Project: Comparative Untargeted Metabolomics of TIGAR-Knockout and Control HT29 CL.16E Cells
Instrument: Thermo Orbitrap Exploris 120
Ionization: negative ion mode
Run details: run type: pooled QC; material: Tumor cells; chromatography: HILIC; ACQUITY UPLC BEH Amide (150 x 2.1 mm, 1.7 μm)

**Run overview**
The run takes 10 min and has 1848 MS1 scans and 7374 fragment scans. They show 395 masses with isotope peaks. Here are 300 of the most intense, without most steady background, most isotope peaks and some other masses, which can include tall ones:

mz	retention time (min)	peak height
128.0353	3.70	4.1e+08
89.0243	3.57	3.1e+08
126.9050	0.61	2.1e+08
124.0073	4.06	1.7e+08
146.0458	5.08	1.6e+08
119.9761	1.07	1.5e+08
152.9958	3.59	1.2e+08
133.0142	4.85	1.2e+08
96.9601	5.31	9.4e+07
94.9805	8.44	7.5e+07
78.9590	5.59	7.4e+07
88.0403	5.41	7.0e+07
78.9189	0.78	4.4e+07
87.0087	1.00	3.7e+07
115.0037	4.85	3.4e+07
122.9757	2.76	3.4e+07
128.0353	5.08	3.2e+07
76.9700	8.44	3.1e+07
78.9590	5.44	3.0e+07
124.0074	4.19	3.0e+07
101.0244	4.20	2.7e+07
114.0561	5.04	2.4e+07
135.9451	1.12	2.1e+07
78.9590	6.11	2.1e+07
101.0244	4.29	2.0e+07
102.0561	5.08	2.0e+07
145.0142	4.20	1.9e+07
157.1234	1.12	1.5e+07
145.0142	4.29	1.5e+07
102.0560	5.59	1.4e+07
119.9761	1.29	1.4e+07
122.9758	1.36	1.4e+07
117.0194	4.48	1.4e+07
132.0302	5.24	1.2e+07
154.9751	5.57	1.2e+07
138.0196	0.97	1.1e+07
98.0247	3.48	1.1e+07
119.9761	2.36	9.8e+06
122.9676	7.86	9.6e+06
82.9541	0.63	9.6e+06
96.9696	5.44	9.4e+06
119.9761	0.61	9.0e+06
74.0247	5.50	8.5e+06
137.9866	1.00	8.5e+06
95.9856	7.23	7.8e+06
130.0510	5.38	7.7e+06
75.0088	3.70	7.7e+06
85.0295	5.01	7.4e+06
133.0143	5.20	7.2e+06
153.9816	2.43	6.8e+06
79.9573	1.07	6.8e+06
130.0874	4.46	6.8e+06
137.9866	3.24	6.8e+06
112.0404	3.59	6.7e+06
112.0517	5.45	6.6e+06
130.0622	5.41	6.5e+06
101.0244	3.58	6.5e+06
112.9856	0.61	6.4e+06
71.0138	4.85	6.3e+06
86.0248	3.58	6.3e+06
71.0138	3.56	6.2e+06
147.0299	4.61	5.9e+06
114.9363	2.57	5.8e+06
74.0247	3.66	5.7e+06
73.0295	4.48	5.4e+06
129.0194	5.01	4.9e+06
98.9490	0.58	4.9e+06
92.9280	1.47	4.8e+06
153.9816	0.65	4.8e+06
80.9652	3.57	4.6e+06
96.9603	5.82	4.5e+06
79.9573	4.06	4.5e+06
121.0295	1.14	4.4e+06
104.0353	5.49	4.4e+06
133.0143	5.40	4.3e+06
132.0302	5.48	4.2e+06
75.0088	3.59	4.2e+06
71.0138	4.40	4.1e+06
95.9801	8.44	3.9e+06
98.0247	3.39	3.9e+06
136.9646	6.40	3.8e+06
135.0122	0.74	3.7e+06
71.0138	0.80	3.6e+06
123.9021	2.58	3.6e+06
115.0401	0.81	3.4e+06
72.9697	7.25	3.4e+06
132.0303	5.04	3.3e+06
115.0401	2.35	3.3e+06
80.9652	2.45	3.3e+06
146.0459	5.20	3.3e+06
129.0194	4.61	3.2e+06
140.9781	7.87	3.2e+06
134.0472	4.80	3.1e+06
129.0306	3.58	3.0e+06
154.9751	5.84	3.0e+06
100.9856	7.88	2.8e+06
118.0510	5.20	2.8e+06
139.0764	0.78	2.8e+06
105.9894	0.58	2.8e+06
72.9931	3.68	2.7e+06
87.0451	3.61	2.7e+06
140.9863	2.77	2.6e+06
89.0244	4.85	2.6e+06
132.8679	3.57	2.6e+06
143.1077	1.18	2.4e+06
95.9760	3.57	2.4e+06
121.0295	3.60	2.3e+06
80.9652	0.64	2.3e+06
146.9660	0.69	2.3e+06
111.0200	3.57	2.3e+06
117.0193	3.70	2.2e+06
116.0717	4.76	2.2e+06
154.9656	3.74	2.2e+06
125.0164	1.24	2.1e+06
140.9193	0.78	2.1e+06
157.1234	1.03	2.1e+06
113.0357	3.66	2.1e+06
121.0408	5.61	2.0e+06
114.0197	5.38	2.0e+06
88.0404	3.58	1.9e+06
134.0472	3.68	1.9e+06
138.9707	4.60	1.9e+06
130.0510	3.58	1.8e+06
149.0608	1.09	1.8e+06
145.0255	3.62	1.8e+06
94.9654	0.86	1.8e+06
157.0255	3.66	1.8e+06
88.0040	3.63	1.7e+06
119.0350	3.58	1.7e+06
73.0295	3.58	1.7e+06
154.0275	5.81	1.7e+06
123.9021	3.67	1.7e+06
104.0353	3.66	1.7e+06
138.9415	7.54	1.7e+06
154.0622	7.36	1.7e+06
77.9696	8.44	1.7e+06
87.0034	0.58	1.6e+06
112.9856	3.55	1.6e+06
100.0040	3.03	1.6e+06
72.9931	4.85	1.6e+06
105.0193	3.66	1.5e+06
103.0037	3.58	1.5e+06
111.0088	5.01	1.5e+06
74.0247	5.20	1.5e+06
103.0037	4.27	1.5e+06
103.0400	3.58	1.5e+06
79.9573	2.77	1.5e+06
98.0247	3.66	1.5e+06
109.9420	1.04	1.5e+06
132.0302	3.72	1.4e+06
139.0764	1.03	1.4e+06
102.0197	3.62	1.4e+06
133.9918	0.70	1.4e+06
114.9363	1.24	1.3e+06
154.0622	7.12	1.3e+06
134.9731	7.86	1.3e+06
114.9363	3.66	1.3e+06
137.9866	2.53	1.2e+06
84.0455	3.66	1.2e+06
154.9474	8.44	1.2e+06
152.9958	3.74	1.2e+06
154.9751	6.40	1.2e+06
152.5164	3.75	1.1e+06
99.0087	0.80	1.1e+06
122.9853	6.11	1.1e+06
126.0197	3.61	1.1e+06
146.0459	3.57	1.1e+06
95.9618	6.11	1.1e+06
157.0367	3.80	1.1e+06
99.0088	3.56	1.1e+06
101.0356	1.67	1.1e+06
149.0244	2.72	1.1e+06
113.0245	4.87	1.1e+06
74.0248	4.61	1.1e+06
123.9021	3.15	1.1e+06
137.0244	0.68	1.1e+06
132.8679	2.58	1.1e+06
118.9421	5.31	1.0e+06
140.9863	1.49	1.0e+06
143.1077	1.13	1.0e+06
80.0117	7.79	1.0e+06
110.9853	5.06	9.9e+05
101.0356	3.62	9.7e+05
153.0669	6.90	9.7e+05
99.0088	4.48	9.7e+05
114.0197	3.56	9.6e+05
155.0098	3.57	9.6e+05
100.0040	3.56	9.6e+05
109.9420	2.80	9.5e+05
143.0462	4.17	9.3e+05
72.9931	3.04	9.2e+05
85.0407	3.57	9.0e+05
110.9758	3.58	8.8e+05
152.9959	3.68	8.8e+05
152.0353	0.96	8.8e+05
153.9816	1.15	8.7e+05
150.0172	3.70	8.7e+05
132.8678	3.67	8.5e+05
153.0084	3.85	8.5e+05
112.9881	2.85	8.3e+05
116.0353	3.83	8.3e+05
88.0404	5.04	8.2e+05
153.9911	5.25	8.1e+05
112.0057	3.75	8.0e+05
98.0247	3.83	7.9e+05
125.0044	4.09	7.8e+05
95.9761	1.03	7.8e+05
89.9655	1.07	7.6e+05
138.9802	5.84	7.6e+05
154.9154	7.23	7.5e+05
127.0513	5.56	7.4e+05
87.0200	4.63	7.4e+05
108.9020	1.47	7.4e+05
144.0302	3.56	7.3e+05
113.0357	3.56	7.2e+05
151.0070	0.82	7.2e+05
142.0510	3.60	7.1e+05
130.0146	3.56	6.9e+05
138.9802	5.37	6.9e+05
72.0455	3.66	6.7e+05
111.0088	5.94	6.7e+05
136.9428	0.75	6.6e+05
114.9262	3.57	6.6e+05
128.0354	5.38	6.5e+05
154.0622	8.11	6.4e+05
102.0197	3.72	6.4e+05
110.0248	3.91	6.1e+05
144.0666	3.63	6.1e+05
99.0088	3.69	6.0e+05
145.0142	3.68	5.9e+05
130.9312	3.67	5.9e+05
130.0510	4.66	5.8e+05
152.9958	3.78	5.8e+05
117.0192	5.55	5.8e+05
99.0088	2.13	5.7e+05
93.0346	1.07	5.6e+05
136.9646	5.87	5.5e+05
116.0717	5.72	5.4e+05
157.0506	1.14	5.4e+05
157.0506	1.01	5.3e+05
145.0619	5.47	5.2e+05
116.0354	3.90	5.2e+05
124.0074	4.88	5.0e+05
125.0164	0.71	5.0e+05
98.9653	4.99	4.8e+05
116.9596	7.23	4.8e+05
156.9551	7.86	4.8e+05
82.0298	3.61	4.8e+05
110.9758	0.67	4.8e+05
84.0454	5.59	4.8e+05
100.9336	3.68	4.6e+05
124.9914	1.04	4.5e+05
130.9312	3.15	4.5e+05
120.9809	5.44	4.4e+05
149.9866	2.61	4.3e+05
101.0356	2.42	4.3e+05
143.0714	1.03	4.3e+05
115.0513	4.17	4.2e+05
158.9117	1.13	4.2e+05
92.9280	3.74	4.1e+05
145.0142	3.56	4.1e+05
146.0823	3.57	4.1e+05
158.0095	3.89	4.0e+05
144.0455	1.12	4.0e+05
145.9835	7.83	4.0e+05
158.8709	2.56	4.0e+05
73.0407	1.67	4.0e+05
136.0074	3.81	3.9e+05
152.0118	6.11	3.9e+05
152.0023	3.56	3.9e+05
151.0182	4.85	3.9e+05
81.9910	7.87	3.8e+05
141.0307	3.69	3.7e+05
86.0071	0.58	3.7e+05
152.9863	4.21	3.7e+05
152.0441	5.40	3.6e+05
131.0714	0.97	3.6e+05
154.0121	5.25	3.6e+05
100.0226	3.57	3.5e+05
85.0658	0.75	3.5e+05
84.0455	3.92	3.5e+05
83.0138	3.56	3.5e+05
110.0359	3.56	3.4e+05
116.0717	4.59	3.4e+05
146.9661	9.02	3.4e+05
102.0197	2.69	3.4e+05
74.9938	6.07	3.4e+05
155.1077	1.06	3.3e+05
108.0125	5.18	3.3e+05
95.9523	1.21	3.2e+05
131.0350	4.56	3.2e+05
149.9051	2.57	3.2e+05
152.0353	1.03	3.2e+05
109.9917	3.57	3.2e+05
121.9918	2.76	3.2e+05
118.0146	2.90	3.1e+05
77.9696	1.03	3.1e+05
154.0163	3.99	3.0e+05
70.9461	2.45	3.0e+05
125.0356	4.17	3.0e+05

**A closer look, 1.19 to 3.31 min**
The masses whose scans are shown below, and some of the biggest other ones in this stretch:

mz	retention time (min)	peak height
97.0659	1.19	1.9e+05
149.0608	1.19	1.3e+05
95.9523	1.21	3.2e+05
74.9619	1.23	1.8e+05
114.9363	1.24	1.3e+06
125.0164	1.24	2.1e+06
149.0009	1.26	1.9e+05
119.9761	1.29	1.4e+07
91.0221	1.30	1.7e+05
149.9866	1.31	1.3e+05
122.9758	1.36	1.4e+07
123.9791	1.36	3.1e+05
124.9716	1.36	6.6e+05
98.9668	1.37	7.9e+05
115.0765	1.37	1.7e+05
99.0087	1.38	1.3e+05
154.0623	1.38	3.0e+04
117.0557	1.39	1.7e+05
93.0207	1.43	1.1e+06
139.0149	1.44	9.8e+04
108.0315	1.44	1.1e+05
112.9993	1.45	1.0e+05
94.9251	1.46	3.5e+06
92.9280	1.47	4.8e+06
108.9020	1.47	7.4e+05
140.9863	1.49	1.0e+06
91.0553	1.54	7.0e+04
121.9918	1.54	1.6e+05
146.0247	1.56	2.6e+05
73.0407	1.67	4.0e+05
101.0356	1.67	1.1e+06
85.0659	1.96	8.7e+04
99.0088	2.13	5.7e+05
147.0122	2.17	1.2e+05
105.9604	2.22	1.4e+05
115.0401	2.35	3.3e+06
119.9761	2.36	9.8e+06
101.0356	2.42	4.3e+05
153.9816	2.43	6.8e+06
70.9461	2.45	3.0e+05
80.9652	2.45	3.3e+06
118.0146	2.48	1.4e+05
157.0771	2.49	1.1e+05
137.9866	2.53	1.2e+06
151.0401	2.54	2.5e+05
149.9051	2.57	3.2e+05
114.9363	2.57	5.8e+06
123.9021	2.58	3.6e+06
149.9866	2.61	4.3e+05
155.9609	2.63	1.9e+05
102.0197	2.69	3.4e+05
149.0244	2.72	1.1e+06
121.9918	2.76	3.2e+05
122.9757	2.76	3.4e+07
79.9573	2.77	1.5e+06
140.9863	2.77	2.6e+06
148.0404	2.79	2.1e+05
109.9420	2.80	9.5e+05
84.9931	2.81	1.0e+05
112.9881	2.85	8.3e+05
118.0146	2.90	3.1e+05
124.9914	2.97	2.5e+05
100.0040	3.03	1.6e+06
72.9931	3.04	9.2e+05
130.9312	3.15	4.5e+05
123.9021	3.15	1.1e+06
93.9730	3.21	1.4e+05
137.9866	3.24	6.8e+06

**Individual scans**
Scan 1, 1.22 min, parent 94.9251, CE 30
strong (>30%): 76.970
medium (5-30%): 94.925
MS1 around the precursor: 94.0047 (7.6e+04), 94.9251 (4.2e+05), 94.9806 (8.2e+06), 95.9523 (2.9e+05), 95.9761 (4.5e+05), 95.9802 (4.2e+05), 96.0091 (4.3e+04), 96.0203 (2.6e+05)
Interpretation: Likely inorganic or metal-containing ion. This scan alone may not settle the call. The spectrum may be mixed.

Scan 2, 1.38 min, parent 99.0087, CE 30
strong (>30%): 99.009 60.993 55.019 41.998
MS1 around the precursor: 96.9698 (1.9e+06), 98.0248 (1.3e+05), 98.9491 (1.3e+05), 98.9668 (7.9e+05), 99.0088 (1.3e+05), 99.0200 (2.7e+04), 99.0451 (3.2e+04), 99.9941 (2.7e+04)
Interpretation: C4H3O3-; most likely C4H4O3 as [M-H]-. No structure assigned. The spectrum may be mixed.
Annotated peaks:
m/z 99.009 precursor
m/z 60.993 CHO3- loss of C3H2
m/z 55.019 C3H3O- loss of CO2
Ranked candidates for C4H4O3 [M-H]-:
Succinic anhydride, O=C1CCC(=O)O1: 25%
3-methyloxirene-2-carboxylic acid, CC1=C(C(=O)O)O1: 3%
not listed: 72%

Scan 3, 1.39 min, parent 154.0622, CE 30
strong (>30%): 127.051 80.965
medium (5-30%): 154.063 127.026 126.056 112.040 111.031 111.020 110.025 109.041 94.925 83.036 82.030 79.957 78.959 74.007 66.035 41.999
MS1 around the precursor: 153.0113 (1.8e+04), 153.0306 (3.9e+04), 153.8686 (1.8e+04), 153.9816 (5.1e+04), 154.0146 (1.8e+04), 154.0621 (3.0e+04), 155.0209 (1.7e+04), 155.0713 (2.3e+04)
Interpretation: The ion is C6H8N3O2-. The spectrum may be mixed.
Annotated peaks:
m/z 154.063 precursor
m/z 127.051 C5H7N2O2- loss of HCN
m/z 112.040 C5H6NO2- loss of CH2N2
m/z 111.020 C4H3N2O2- loss of C2H5N
m/z 110.025 C5H4NO2- loss of CH4N2
m/z 109.041 C5H5N2O- loss of CH3NO
m/z 82.030 C4H4NO- loss of C2H4N2O
m/z 66.035 C4H4N- loss of C2H4N2O2
m/z 41.999 CNO-

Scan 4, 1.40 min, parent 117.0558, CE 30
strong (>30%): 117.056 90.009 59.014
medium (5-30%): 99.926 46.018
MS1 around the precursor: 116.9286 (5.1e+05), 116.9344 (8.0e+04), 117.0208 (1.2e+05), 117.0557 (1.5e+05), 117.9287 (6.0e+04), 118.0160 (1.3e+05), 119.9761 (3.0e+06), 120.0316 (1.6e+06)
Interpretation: C5H9O3-; most likely C5H10O3 as [M-H]-. No structure assigned.
Annotated peaks:
m/z 117.056 precursor
m/z 59.014 C2H3O2- loss of C3H6O
Ranked candidates for C5H10O3 [M-H]-:
3-hydroxyisovaleric acid, CC(C)(O)CC(=O)O: 20%
2-(hydroxymethyl)oxolan-3-ol, OCC1OCCC1O: 3%
not listed: 77%

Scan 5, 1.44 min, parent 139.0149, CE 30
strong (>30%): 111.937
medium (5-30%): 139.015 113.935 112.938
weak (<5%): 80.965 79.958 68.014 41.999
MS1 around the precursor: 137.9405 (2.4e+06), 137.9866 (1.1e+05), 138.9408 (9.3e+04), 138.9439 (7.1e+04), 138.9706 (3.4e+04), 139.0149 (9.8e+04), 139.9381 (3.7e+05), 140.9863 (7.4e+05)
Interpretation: Best ion formula, uncertain: C5H3N2O3-. The spectrum may be mixed.

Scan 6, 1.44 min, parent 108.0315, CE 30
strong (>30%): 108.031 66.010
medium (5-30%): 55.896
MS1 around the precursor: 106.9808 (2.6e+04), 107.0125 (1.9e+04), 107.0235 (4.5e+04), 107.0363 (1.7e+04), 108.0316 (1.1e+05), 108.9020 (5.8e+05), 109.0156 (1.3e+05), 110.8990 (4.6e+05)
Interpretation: C3H2N5-; most likely C3H3N5 as [M-H]-. No structure assigned. This scan alone may not settle the call.

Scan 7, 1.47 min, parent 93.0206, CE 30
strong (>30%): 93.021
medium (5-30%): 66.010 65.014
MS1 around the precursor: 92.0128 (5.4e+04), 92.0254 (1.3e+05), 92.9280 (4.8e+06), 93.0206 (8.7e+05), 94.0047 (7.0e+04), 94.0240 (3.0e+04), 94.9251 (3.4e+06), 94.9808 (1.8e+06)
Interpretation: C3HN4-; most likely C3H2N4 as [M-H]-. No structure assigned.
Ranked candidates for C3H2N4 [M-H]-:
2H-triazole-4-carbonitrile, N#Cc1cn[nH]n1: 24%
hydrazonomalononitrile, N#CC(C#N)=NN: 10%
1H-1,2,4-triazole-5-carbonitrile, N#Cc1ncn[nH]1: 9%
not listed: 57%

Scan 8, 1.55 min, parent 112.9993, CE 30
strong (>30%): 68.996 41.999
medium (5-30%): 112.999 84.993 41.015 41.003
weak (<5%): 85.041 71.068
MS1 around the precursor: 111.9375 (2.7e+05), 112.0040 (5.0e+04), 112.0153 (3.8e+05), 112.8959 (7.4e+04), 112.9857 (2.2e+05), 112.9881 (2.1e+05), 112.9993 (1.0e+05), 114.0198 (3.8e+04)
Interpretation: C3HN2O3-; most likely C3H2N2O3 as [M-H]-. No structure assigned. The spectrum may be mixed.

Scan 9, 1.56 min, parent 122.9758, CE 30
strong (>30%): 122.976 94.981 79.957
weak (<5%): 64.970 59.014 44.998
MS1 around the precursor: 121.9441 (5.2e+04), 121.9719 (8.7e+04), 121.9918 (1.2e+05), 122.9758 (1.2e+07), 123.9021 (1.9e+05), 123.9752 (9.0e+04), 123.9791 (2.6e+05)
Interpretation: C2H3O4S-; most likely C2H4O4S as [M-H]-. No structure assigned. Class: Organic sulfonic acids and derivatives.
Annotated peaks:
m/z 122.976 precursor
m/z 94.981 CH3O3S- loss of CO
m/z 64.970 HO2S- loss of C2H2O2
m/z 59.014 C2H3O2- loss of O2S
Ranked candidates for C2H4O4S [M-H]-:
Sulfoacetaldehyde, O=CCS(=O)(=O)O: 48%
oxirane-2-sulfonic acid, O=S(=O)(O)C1CO1: 4%
not listed: 48%

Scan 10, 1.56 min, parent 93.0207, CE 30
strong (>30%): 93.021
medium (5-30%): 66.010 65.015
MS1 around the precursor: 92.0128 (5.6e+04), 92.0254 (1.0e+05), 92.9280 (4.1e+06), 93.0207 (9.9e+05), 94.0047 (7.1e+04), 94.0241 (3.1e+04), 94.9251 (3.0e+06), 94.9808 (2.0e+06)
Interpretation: C3HN4-; most likely C3H2N4 as [M-H]-. No structure assigned.
Ranked candidates for C3H2N4 [M-H]-:
2H-triazole-4-carbonitrile, N#Cc1cn[nH]n1: 24%
hydrazonomalononitrile, N#CC(C#N)=NN: 10%
1H-1,2,4-triazole-5-carbonitrile, N#Cc1ncn[nH]1: 9%
not listed: 57%

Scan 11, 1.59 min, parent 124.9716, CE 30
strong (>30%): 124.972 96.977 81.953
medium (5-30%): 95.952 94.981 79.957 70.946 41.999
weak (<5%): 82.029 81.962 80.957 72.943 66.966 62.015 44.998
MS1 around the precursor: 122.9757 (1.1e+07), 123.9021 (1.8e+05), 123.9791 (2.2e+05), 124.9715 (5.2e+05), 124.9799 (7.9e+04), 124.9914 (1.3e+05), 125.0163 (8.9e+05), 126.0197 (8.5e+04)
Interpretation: Likely inorganic or metal-containing ion. The spectrum may be mixed.

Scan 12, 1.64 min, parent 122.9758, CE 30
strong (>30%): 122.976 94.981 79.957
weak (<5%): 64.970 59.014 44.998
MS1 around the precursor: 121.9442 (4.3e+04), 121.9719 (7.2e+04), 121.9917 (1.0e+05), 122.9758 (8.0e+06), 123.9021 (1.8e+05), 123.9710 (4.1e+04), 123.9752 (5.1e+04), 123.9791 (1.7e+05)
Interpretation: C2H3O4S-; most likely C2H4O4S as [M-H]-. No structure assigned. Class: Organic sulfonic acids and derivatives.
Annotated peaks:
m/z 122.976 precursor
m/z 94.981 CH3O3S- loss of CO
m/z 64.970 HO2S- loss of C2H2O2
Ranked candidates for C2H4O4S [M-H]-:
Sulfoacetaldehyde, O=CCS(=O)(=O)O: 48%
oxirane-2-sulfonic acid, O=S(=O)(O)C1CO1: 4%
not listed: 48%

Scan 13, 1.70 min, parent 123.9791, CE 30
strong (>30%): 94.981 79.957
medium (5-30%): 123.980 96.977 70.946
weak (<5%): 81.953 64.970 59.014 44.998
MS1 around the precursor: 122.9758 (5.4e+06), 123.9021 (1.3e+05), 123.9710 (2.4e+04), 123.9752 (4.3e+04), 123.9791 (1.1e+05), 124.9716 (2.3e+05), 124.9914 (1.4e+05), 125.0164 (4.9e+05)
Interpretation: C2H3O4S-; most likely C2H4O4S as [M-H]-. No structure assigned. The selected precursor is its M+1 isotope peak. The spectrum may be mixed.

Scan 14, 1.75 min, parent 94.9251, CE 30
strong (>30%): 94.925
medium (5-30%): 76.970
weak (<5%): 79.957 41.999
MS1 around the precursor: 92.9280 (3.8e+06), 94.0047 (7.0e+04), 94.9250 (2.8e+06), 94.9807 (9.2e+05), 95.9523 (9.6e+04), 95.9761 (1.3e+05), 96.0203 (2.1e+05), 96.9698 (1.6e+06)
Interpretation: Likely inorganic or metal-containing ion.

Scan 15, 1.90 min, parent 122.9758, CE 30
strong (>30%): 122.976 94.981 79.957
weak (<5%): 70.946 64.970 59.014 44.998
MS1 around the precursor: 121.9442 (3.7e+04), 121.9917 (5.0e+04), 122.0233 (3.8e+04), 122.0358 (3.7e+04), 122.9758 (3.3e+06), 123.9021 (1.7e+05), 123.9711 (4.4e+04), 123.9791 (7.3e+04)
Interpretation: C2H3O4S-; most likely C2H4O4S as [M-H]-. No structure assigned. Class: Organic sulfonic acids and derivatives.
Annotated peaks:
m/z 122.976 precursor
m/z 94.981 CH3O3S- loss of CO
m/z 64.970 HO2S- loss of C2H2O2
Ranked candidates for C2H4O4S [M-H]-:
Sulfoacetaldehyde, O=CCS(=O)(=O)O: 48%
oxirane-2-sulfonic acid, O=S(=O)(O)C1CO1: 4%
not listed: 48%

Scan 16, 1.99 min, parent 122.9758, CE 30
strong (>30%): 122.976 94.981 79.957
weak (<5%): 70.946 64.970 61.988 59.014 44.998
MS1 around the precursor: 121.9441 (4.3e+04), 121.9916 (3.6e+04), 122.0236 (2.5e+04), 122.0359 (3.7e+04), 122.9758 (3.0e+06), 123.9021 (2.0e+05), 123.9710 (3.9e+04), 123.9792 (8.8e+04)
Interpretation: C2H3O4S-; most likely C2H4O4S as [M-H]-. No structure assigned. Class: Organic sulfonic acids and derivatives.
Annotated peaks:
m/z 122.976 precursor
m/z 94.981 CH3O3S- loss of CO
m/z 64.970 HO2S- loss of C2H2O2
m/z 59.014 C2H3O2- loss of O2S
Ranked candidates for C2H4O4S [M-H]-:
Sulfoacetaldehyde, O=CCS(=O)(=O)O: 48%
oxirane-2-sulfonic acid, O=S(=O)(O)C1CO1: 4%
not listed: 48%

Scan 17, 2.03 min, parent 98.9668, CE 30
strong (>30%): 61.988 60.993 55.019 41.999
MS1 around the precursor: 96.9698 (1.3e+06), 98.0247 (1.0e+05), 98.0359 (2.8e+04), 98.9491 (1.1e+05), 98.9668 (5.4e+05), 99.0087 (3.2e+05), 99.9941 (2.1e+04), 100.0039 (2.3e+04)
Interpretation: Best ion formula, uncertain: CH2ClO3-. The selected precursor is its M+2 isotope peak.

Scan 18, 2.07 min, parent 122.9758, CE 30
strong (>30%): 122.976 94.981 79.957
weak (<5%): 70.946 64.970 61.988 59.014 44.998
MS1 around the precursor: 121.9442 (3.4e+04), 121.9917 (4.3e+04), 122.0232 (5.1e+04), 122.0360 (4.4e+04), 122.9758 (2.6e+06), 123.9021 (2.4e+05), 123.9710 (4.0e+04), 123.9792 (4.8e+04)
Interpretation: C2H3O4S-; most likely C2H4O4S as [M-H]-. No structure assigned. Class: Organic sulfonic acids and derivatives.
Annotated peaks:
m/z 122.976 precursor
m/z 94.981 CH3O3S- loss of CO
m/z 64.970 HO2S- loss of C2H2O2
m/z 59.014 C2H3O2- loss of O2S
Ranked candidates for C2H4O4S [M-H]-:
Sulfoacetaldehyde, O=CCS(=O)(=O)O: 48%
oxirane-2-sulfonic acid, O=S(=O)(O)C1CO1: 4%
not listed: 48%

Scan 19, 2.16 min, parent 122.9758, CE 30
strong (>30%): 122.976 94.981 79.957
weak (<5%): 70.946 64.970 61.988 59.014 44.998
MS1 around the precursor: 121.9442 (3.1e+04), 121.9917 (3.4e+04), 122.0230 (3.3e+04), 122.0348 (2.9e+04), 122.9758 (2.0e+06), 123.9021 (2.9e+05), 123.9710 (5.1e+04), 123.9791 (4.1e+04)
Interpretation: C2H3O4S-; most likely C2H4O4S as [M-H]-. No structure assigned. Class: Organic sulfonic acids and derivatives.
Annotated peaks:
m/z 122.976 precursor
m/z 94.981 CH3O3S- loss of CO
m/z 64.970 HO2S- loss of C2H2O2
m/z 59.014 C2H3O2- loss of O2S
Ranked candidates for C2H4O4S [M-H]-:
Sulfoacetaldehyde, O=CCS(=O)(=O)O: 48%
oxirane-2-sulfonic acid, O=S(=O)(O)C1CO1: 4%
not listed: 48%

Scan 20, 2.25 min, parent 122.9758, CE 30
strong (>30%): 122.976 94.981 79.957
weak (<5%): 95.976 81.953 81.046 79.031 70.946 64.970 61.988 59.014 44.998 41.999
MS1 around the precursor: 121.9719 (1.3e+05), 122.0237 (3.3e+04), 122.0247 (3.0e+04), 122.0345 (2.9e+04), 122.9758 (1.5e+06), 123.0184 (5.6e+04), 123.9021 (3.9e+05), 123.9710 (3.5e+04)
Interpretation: C2H3O4S-; most likely C2H4O4S as [M-H]-. No structure assigned. Class: Organic sulfonic acids and derivatives.
Annotated peaks:
m/z 122.976 precursor
m/z 94.981 CH3O3S- loss of CO
m/z 64.970 HO2S- loss of C2H2O2
m/z 59.014 C2H3O2- loss of O2S
Ranked candidates for C2H4O4S [M-H]-:
Sulfoacetaldehyde, O=CCS(=O)(=O)O: 48%
oxirane-2-sulfonic acid, O=S(=O)(O)C1CO1: 4%
not listed: 48%

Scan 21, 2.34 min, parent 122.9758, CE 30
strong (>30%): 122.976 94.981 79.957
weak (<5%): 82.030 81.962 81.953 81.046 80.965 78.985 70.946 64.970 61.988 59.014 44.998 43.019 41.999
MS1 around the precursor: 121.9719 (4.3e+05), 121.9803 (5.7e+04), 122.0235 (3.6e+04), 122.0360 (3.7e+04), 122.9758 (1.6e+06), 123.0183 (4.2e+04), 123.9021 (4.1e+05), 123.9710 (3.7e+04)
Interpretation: C2H3O4S-; most likely C2H4O4S as [M-H]-. No structure assigned. Class: Organic sulfonic acids and derivatives.
Annotated peaks:
m/z 122.976 precursor
m/z 94.981 CH3O3S- loss of CO
m/z 64.970 HO2S- loss of C2H2O2
m/z 59.014 C2H3O2- loss of O2S
m/z 43.019 C2H3O- loss of SO3
Ranked candidates for C2H4O4S [M-H]-:
Sulfoacetaldehyde, O=CCS(=O)(=O)O: 48%
oxirane-2-sulfonic acid, O=S(=O)(O)C1CO1: 4%
not listed: 48%

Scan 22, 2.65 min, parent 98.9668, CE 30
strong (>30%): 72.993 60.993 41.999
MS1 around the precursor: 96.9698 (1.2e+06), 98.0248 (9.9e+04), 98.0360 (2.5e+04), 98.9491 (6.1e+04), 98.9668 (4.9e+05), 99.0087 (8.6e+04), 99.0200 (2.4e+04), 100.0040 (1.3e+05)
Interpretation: Best ion formula, uncertain: CH2ClO3-. The selected precursor is its M+2 isotope peak.

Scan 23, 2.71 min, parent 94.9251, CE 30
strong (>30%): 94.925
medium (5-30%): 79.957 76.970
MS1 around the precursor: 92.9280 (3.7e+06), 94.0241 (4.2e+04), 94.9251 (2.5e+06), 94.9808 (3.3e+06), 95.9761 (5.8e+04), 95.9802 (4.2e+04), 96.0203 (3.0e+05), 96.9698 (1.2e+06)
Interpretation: Likely inorganic or metal-containing ion. This scan alone may not settle the call. The spectrum may be mixed.

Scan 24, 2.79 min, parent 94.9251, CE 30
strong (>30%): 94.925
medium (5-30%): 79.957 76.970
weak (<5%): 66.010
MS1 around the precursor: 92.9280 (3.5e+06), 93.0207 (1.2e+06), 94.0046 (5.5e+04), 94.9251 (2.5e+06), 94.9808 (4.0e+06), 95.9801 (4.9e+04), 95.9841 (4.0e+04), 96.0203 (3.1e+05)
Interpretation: Likely inorganic or metal-containing ion. The spectrum may be mixed.

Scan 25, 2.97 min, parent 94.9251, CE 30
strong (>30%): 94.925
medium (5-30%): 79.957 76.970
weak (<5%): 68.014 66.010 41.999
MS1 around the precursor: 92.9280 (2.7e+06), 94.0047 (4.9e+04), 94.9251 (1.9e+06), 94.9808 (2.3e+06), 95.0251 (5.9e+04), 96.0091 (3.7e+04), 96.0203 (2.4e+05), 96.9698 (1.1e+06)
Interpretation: Likely inorganic or metal-containing ion. The spectrum may be mixed.

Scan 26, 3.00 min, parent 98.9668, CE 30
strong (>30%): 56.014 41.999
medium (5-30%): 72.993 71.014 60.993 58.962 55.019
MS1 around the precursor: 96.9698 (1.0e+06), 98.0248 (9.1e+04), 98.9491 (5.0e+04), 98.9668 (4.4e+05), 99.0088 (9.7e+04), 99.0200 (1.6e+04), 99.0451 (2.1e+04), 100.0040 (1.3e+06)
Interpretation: Best ion formula, uncertain: CH2ClO3-. The selected precursor is its M+2 isotope peak.

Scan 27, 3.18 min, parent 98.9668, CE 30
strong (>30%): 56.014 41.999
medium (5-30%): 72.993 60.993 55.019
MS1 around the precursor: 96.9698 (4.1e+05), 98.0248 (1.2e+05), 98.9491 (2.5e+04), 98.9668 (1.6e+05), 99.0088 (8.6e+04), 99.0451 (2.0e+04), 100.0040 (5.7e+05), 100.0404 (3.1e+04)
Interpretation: Best ion formula, uncertain: CH2ClO3-. The selected precursor is its M+2 isotope peak. The spectrum may be mixed.

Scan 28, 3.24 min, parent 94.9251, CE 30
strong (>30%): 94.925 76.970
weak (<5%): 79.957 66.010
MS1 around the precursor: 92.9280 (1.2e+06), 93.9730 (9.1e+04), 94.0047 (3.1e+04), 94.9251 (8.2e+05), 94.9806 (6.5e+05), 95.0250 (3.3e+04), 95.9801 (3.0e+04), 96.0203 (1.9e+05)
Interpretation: Likely inorganic or metal-containing ion.

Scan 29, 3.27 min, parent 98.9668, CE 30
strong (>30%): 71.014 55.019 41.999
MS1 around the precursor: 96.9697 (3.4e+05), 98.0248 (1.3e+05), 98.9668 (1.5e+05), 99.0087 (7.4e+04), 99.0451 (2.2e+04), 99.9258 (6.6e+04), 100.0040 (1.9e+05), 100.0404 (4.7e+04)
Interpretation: Best ion formula, uncertain: CH2ClO3-. The selected precursor is its M+2 isotope peak.

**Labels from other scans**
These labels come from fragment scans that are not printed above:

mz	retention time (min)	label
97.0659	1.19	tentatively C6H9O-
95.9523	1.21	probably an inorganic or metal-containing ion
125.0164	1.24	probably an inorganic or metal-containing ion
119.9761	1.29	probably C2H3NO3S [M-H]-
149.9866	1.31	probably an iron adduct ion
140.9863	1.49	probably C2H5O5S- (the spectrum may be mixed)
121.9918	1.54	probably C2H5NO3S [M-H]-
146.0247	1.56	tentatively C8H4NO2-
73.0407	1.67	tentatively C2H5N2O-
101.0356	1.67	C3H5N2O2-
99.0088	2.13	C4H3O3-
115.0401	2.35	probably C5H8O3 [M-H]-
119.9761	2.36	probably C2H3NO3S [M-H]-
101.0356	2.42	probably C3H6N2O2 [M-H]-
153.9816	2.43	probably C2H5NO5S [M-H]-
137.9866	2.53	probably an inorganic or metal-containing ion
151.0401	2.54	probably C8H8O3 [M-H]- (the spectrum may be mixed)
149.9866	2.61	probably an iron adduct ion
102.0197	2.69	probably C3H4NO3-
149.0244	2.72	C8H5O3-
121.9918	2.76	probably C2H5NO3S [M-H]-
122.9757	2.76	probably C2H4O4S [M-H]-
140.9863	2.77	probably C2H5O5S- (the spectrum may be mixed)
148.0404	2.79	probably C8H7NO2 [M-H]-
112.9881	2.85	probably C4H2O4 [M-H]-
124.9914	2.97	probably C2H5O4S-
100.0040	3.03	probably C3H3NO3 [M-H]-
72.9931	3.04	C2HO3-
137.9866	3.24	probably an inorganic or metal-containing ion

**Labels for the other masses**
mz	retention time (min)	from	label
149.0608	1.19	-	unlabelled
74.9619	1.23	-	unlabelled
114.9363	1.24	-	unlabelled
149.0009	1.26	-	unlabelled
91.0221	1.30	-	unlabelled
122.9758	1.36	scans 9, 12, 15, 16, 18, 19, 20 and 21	probably C2H4O4S [M-H]-
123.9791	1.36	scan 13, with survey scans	probably an isotope peak of 122.9758
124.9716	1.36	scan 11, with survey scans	probably an isotope peak of 122.9758
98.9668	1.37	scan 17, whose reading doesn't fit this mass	unlabelled
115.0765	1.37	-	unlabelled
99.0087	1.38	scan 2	probably C4H4O3 [M-H]- (the spectrum may be mixed)
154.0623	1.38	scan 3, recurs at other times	C6H8N3O2- (the spectrum may be mixed) (perhaps background, or a peak's tail)
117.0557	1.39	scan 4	probably C5H10O3 [M-H]-
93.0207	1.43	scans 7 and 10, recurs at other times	probably C3H2N4 [M-H]- (perhaps background, or a peak's tail)
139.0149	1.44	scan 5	tentatively C5H3N2O3- (the spectrum may be mixed)
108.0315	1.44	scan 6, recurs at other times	probably C3H3N5 [M-H]- (perhaps background, or a peak's tail)
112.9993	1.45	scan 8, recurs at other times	probably C3H2N2O3 [M-H]- (the spectrum may be mixed) (perhaps background, or a peak's tail)
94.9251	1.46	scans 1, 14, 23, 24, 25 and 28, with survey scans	probably an isotope peak of 92.9280
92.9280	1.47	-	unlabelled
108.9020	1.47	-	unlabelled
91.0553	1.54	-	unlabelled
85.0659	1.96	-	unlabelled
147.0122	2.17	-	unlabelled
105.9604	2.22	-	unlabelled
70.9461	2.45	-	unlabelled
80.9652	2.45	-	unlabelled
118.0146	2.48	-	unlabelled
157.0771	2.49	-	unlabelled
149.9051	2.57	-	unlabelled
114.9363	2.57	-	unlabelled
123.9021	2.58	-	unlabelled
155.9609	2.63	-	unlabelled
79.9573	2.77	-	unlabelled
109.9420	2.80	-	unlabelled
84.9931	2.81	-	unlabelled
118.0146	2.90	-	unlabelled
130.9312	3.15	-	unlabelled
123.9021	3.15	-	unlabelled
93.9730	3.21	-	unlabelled